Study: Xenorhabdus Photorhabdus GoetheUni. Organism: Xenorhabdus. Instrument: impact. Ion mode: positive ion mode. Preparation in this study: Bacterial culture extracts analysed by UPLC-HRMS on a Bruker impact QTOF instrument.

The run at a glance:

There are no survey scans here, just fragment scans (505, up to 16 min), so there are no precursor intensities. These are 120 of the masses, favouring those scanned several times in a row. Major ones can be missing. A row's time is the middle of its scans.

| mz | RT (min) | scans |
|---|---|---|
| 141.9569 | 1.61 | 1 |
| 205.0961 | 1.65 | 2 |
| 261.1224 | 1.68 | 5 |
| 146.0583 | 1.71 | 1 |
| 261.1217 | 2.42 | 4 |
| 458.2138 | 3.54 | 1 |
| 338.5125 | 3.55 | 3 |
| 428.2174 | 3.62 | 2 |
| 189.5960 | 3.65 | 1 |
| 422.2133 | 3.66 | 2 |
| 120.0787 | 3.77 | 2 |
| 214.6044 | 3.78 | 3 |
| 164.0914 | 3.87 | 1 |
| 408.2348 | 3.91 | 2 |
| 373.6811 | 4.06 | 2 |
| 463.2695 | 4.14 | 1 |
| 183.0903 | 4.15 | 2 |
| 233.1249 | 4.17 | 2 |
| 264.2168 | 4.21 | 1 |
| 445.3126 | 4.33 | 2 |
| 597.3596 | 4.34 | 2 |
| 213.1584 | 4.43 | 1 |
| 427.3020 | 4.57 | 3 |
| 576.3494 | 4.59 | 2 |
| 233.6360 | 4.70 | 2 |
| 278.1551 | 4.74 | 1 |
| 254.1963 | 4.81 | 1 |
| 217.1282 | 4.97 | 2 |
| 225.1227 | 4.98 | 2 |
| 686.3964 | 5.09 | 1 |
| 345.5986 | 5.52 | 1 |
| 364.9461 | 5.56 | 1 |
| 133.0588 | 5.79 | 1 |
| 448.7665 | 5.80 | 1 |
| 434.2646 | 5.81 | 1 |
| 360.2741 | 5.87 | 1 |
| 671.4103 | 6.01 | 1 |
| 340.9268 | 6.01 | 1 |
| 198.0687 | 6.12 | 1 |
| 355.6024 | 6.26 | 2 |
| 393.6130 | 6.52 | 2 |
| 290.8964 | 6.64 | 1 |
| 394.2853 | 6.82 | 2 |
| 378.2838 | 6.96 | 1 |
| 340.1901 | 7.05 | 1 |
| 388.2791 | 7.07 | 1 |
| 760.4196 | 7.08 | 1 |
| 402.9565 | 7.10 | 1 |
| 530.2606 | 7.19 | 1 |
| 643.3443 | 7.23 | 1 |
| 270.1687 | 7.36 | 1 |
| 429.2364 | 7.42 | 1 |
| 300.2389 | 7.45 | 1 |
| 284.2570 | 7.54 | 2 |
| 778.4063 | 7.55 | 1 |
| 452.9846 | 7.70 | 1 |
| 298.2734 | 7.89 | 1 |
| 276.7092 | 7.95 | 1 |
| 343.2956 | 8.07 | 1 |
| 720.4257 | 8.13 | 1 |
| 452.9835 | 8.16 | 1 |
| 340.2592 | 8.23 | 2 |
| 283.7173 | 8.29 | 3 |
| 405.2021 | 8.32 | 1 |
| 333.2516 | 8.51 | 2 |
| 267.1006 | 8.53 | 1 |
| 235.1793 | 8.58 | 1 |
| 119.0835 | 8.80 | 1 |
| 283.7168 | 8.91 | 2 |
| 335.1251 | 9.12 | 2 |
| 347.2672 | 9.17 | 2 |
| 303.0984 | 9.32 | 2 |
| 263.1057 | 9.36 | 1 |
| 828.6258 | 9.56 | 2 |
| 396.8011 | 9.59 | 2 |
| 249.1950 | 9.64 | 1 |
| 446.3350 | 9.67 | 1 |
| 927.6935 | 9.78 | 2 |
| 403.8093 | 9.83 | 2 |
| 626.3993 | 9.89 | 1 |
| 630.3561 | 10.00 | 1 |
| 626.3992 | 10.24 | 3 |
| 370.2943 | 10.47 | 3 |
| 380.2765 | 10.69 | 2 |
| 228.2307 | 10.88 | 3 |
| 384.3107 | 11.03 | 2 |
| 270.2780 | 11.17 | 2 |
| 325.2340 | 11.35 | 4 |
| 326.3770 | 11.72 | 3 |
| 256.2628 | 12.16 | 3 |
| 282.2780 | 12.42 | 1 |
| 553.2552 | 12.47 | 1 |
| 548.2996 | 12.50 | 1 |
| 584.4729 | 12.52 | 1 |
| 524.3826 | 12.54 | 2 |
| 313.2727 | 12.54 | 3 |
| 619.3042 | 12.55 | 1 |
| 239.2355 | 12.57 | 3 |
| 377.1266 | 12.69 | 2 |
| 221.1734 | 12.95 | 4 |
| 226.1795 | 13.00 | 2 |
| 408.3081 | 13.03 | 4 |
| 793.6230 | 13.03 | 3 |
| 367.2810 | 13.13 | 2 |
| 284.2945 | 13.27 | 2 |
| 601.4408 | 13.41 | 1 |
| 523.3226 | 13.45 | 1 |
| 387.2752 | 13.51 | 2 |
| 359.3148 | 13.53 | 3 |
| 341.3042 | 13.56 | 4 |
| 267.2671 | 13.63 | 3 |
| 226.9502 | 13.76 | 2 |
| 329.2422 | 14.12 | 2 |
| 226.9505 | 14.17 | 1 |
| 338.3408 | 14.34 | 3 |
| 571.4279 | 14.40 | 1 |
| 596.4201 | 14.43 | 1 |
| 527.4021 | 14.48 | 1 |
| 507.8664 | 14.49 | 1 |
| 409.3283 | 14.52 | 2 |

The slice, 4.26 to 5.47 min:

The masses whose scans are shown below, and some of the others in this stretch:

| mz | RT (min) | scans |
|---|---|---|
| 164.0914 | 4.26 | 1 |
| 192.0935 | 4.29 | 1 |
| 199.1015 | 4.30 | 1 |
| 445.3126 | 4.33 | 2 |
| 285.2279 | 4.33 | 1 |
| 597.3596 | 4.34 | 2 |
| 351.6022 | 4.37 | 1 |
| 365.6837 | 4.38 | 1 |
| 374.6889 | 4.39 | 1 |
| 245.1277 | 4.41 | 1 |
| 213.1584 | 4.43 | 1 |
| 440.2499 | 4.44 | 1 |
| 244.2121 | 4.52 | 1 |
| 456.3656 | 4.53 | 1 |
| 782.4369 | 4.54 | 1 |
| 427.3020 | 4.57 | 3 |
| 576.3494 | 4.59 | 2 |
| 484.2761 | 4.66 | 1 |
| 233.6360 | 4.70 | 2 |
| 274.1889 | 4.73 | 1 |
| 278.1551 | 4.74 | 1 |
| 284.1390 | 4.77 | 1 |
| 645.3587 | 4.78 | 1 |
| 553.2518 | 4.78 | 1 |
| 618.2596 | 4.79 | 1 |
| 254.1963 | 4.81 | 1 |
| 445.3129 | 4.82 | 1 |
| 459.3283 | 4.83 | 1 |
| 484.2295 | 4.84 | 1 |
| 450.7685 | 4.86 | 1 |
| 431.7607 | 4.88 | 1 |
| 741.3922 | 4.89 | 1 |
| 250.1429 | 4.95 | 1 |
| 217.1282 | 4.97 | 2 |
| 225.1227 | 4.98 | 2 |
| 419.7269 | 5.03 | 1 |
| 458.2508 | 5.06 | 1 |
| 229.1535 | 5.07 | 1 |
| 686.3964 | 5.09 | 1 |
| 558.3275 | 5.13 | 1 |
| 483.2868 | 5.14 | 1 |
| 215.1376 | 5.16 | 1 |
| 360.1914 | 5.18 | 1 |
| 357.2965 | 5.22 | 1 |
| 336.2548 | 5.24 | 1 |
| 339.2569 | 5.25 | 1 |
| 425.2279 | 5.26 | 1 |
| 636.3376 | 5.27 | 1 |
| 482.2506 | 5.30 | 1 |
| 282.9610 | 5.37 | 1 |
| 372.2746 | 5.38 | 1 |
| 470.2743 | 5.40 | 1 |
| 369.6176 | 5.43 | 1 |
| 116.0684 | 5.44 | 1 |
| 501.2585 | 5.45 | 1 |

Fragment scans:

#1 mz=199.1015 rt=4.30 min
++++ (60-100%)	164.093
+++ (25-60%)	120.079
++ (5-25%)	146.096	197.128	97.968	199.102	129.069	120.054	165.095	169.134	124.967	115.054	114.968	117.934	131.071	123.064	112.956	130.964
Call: No confident formula. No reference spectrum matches.

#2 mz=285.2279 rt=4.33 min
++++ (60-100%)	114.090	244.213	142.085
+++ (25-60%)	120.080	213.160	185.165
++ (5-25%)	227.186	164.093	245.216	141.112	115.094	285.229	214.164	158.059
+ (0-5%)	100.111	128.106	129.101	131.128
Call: Formula candidates: C14H29N4O2+ 0.18. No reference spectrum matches.

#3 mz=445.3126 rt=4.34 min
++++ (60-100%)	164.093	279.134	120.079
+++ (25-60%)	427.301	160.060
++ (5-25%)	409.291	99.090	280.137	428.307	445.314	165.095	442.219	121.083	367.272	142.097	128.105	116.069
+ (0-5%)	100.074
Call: Best ion formula, uncertain: C20H41N6O5+. This ion alone may not settle the call. Confidence 0.70.
Annotated peaks:
- 99.090 C5H11N2+
- 100.074 C5H10NO+
- 116.069 C5H10NO2+
- 120.079 C8H10N+
- 128.105 C7H14NO+
- 142.097 C6H12N3O+
- 409.291 C20H37N6O3+ (loss of 2 H2O)
- 427.301 C20H39N6O4+ (loss of H2O)
- 445.314 precursor

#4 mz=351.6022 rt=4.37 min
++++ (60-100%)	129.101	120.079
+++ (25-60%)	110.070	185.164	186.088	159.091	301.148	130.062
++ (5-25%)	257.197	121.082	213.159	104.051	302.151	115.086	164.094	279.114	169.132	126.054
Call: Low-mass fragments fit 115.086 C5H11N2O+. No confident formula. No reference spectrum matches.

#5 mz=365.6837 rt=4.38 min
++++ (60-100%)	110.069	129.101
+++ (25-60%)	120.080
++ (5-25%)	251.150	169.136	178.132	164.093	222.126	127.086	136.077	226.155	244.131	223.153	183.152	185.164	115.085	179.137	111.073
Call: Low-mass fragments fit 115.085 C5H11N2O+. No confident formula. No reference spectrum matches.

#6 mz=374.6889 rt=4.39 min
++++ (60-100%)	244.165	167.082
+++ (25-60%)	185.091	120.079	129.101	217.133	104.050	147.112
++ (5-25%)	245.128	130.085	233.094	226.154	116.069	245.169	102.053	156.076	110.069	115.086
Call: Low-mass fragments fit 116.069 C5H10NO2+, 115.086 C5H11N2O+, 102.053 C4H8NO2+. No confident formula. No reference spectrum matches.

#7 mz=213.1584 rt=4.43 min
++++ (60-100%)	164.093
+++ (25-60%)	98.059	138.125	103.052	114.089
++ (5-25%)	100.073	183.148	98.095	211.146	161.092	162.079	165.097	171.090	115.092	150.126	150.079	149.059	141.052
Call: Best ion formula, uncertain: C11H21N2O2+. This scan alone may not settle the call.

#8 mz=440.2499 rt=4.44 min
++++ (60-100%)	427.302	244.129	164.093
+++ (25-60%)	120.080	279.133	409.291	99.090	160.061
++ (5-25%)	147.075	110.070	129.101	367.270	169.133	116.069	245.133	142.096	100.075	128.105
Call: Best ion formula, uncertain: C20H34N5O6+. Confidence 0.67.
Annotated peaks:
- 99.090 C5H11N2+
- 100.075 C5H10NO+
- 110.070 C5H8N3+
- 116.069 C5H10NO2+
- 120.080 C8H10N+
- 128.105 C7H14NO+
- 142.096 C6H12N3O+
- 147.075 C5H11N2O3+
- 160.061 C7H6N5+
- 169.133 C9H17N2O+
Chance of each structure for C20H33N5O6 [M+H]+:
- CC(C)C(NC(=O)C1CCCN1)C(=O)N1CCCC1C(=O)NC(CCC(N)=O)C(=O)O (in silico): 19%
- none of these: 81%

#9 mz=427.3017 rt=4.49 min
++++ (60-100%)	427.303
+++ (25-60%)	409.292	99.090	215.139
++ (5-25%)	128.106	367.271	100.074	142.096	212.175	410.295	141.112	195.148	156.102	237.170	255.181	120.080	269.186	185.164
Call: Likely leupeptin, CC(=O)NC(CC(C)C)C(=O)NC(CC(C)C)C(=O)NC(C=O)CCCNC(=N)N or a close isomer (C20H38N6O4, [M+H]+). Confidence 0.78.
Annotated peaks:
- 99.090 C5H11N2+
- 100.074 C5H10NO+
- 120.080 C8H10N+
- 128.106 C7H14NO+
- 141.112 C6H13N4+
- 142.096 C6H12N3O+
- 156.102 C8H14NO2+
- 185.164 C10H21N2O+
- 195.148 C11H19N2O+
- 237.170 C12H21N4O+
- 409.292 C20H37N6O3+ (loss of H2O)
- 427.303 precursor
Chance of each structure for C20H38N6O4 [M+H]+:
- leupeptin, CC(=O)NC(CC(C)C)C(=O)NC(CC(C)C)C(=O)NC(C=O)CCCNC(=N)N: 23%
- Acetyl-leucyl-isoleucyl-argininal, CCC(C)C(NC(=O)C(CC(C)C)NC(C)=O)C(=O)NC(C=O)CCCNC(=N)N: 3%
- none of these: 74%

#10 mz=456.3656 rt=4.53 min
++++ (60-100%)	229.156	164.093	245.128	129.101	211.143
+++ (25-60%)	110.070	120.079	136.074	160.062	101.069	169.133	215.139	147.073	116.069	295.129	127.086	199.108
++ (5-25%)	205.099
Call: Low-mass fragments fit 116.069 C5H10NO2+, 101.069 C4H9N2O+. No confident formula. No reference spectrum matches.

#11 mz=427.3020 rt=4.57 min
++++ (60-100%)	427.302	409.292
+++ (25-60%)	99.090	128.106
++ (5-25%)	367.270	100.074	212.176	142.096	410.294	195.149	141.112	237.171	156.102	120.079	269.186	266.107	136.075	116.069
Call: Likely leupeptin, CC(=O)NC(CC(C)C)C(=O)NC(CC(C)C)C(=O)NC(C=O)CCCNC(=N)N or a close isomer (C20H38N6O4, [M+H]+). Confidence 0.79. Likely class: Carboxylic acids and derivatives.
Annotated peaks:
- 99.090 C5H11N2+
- 100.074 C5H10NO+
- 116.069 C5H10NO2+
- 120.079 C8H10N+
- 128.106 C7H14NO+
- 136.075 C8H10NO+
- 141.112 C6H13N4+
- 142.096 C6H12N3O+
- 156.102 C8H14NO2+
- 195.149 C11H19N2O+
- 237.171 C12H21N4O+
- 367.270 C19H35N4O3+ (loss of CH4N2O)
- 409.292 C20H37N6O3+ (loss of H2O)
- 427.302 precursor
Chance of each structure for C20H38N6O4 [M+H]+:
- leupeptin, CC(=O)NC(CC(C)C)C(=O)NC(CC(C)C)C(=O)NC(C=O)CCCNC(=N)N: 24%
- Acetyl-leucyl-isoleucyl-argininal, CCC(C)C(NC(=O)C(CC(C)C)NC(C)=O)C(=O)NC(C=O)CCCNC(=N)N: 3%
- none of these: 73%

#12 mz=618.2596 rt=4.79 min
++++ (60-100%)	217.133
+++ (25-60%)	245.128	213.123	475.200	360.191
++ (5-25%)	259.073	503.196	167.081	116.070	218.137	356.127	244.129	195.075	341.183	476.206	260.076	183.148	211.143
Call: Best ion formula, uncertain: C30H45KNO10+. The call may need more than this one scan. Confidence 0.54.
Annotated peaks:
- 116.070 C5H10NO2+
- 167.081 C8H16KO+
- 195.075 C9H16KO2+
- 211.143 C11H24KO+
- 213.123 C10H22KO2+
- 217.133 C13H22K+
- 341.183 C20H30KO2+
- 356.127 C16H22NO8+
- 360.191 C19H31KNO3+
- 475.200 C24H36KO7+
- 503.196 C25H36KO8+
Chance of each structure for C30H45NO10 [M+K]+:
- CC(=O)OCC1(O)CC(C=CC(C)=CCC2OC(C)C(NC(=O)C=CC(C)OC(C)=O)CC2C)OC(CC(=O)O)C1: 13%
- none of these: 87%

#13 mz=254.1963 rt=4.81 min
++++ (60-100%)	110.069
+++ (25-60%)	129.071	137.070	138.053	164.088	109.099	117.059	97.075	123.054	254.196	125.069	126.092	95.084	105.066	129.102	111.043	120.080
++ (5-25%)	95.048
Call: No confident formula. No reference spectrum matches.

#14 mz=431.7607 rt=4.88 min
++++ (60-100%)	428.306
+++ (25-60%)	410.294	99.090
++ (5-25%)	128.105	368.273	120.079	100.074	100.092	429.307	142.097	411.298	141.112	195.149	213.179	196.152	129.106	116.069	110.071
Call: Low-mass fragments fit 116.069 C5H10NO2+, 99.090 C5H11N2+. No confident formula. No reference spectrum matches.

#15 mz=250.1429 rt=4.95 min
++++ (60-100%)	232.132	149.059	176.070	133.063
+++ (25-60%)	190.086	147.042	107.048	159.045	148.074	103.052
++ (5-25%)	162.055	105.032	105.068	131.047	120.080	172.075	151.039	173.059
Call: Composition C14H20NO3+; not identified further. Confidence 0.99.
Annotated peaks:
- 103.052 C8H7+
- 105.032 C7H5O+
- 105.068 C8H9+
- 107.048 C7H7O+
- 120.080 C8H10N+
- 131.047 C9H7O+
- 133.063 C9H9O+
- 147.042 C9H7O2+
- 148.074 C9H10NO+
- 149.059 C9H9O2+
- 151.039 C8H7O3+ (loss of C6H13N)
- 172.075 C11H10NO+
- 173.059 C11H9O2+
- 176.070 C10H10NO2+ (loss of C4H10O)
- 190.086 C11H12NO2+ (loss of C3H8O)
- 232.132 C14H18NO2+ (loss of H2O)

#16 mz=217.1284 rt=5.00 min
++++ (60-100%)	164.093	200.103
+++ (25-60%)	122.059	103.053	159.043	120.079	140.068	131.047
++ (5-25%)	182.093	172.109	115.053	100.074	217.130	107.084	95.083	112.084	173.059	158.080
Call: Best ion formula, uncertain: C8H17N4O3+.

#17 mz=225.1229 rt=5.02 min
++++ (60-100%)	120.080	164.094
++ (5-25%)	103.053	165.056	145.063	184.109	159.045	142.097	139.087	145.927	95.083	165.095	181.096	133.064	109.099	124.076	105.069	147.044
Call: Best ion formula, uncertain: C11H17N2O3+. Confidence 0.68.
Annotated peaks:
- 95.083 C7H11+
- 103.053 C8H7+
- 105.069 C8H9+
- 109.099 C8H13+
- 120.080 C8H10N+
- 124.076 C7H10NO+
- 133.064 C9H9O+ (loss of C2H8N2O2)
- 139.087 C7H11N2O+ (loss of C4H6O2)
- 145.063 C10H9O+
- 147.044 C9H7O2+
- 181.096 C9H13N2O2+ (loss of C2H4O)

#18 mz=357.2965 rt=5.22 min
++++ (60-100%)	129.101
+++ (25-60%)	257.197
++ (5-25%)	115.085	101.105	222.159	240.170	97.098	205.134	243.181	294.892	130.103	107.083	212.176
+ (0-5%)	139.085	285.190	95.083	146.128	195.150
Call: Low-mass fragments fit 115.085 C5H11N2O+, 101.105 C5H13N2+, 97.098 C7H13+. No confident formula. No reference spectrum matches.

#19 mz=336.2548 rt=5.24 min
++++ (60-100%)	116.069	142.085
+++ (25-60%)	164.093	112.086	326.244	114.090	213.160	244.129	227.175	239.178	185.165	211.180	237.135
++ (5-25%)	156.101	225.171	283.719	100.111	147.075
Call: Composition C20H34NO3+; not identified further. Confidence 0.93.
Annotated peaks:
- 100.111 C6H14N+
- 114.090 C6H12NO+
- 116.069 C5H10NO2+
- 142.085 C7H12NO2+
- 156.101 C8H14NO2+
- 239.178 C18H23+
Chance of each structure for C20H33NO3 [M+H]+:
- Oxeladin, CCN(CC)CCOCCOC(=O)C(CC)(CC)c1ccccc1: 23%
- CCCCCCCCCCCNC(Cc1ccc(O)cc1)C(=O)O: 6%
- none of these: 71%

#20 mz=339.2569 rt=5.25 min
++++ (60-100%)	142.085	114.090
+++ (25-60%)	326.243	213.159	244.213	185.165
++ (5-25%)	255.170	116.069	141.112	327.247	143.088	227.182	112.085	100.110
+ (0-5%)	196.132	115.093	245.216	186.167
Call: Low-mass fragments fit 116.069 C5H10NO2+, 100.110 C6H14N+. No confident formula. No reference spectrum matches.

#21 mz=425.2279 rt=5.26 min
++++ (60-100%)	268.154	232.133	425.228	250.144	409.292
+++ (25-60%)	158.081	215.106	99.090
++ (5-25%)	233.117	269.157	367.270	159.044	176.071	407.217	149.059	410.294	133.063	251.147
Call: Neutral losses: H2O to 407.217. Low-mass fragments fit 99.090 C5H11N2+. Formula candidates: C21H33N2O7+ 0.23. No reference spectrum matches.

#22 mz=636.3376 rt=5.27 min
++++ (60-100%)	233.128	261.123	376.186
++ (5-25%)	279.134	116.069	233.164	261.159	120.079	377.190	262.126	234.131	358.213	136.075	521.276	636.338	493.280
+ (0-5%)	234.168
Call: Ion C34H46N5O7+, likely [M+H]+ of C34H45N5O7; structure open. Confidence 1.00.
Annotated peaks:
- 116.069 C5H10NO2+
- 120.079 C8H10N+
- 136.075 C8H10NO+
- 233.164 C14H21N2O+
- 521.276 C29H37N4O5+
- 636.338 precursor
Chance of each structure for C34H45N5O7 [M+H]+:
- CCC(C)C(NC(=O)C(N)Cc1ccccc1)C(=O)N1CCCC1C(=O)NC(Cc1ccc(O)cc1)C(=O)N1CCCC1C(=O)O (in silico): 7%
- CC(C)CC(NC(=O)C(N)Cc1ccccc1)C(=O)N1CCCC1C(=O)NC(Cc1ccc(O)cc1)C(=O)N1CCCC1C(=O)O (in silico): 5%
- none of these: 88%

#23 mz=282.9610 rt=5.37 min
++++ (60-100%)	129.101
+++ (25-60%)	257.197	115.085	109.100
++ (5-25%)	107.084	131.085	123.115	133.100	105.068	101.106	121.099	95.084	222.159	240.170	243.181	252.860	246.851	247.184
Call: No confident formula. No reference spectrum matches.

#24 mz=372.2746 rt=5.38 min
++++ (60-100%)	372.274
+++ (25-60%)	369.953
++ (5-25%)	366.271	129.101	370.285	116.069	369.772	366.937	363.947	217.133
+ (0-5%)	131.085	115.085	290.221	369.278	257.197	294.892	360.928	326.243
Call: Low-mass fragments fit 116.069 C5H10NO2+, 115.085 C5H11N2O+. No confident formula. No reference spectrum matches.

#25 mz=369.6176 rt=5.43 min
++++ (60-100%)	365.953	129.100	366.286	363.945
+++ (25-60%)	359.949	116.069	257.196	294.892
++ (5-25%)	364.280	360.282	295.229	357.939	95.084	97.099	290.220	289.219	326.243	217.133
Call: Low-mass fragments fit 116.069 C5H10NO2+, 97.099 C7H13+. No confident formula. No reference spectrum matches.

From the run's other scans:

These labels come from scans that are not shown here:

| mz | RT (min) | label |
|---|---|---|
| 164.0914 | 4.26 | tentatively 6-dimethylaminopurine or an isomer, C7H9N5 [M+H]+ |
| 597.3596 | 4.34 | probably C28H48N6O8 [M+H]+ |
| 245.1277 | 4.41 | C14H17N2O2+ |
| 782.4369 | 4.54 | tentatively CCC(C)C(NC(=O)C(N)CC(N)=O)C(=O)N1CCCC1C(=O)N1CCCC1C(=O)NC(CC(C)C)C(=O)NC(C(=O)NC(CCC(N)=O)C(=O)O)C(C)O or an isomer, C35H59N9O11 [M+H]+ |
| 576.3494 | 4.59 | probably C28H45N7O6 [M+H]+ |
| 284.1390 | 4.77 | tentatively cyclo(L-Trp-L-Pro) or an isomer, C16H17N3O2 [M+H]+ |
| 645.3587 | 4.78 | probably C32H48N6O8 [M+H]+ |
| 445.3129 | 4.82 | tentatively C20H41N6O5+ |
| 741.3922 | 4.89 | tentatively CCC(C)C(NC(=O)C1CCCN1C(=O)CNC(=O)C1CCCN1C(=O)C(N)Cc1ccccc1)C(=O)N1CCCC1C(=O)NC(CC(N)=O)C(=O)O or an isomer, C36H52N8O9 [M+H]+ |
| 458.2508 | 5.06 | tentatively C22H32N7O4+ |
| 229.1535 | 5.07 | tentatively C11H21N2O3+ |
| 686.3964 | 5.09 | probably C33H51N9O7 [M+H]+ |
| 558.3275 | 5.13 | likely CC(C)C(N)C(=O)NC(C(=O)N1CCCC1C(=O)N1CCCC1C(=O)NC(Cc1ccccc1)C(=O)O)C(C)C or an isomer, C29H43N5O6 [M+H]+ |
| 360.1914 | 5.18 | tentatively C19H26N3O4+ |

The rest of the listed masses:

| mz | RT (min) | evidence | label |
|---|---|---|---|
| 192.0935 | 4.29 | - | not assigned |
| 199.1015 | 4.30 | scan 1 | not assigned |
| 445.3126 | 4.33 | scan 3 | tentatively C20H41N6O5+ |
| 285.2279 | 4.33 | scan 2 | not assigned |
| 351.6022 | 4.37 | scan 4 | not assigned |
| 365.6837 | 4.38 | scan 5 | not assigned |
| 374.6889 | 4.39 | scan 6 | not assigned |
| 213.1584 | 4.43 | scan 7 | tentatively C11H21N2O2+ |
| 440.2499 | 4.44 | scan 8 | tentatively C20H34N5O6+ |
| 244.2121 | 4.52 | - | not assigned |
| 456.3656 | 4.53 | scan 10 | not assigned |
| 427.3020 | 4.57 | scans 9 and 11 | likely leupeptin or an isomer, C20H38N6O4 [M+H]+ |
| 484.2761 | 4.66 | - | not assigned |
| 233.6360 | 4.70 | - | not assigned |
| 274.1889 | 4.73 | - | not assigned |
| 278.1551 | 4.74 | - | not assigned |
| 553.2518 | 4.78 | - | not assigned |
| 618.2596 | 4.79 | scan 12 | tentatively C30H45KNO10+ |
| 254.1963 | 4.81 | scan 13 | not assigned |
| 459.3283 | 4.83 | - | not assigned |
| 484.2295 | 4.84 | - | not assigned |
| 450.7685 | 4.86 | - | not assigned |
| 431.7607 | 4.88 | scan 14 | not assigned |
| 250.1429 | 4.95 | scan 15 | C14H20NO3+ |
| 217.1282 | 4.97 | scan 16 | tentatively C8H17N4O3+ |
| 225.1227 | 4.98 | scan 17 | tentatively C11H17N2O3+ |
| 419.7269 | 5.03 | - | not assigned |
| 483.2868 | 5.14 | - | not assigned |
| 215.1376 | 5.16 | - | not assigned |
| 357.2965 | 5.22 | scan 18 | not assigned |
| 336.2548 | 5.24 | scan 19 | C20H34NO3+ |
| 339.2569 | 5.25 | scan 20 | not assigned |
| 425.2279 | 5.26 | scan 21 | not assigned |
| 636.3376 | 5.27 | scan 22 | probably C34H45N5O7 [M+H]+ |
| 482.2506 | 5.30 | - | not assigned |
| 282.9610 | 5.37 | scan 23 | not assigned |
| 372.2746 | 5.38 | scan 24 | not assigned |
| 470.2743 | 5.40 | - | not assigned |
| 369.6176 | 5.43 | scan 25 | not assigned |
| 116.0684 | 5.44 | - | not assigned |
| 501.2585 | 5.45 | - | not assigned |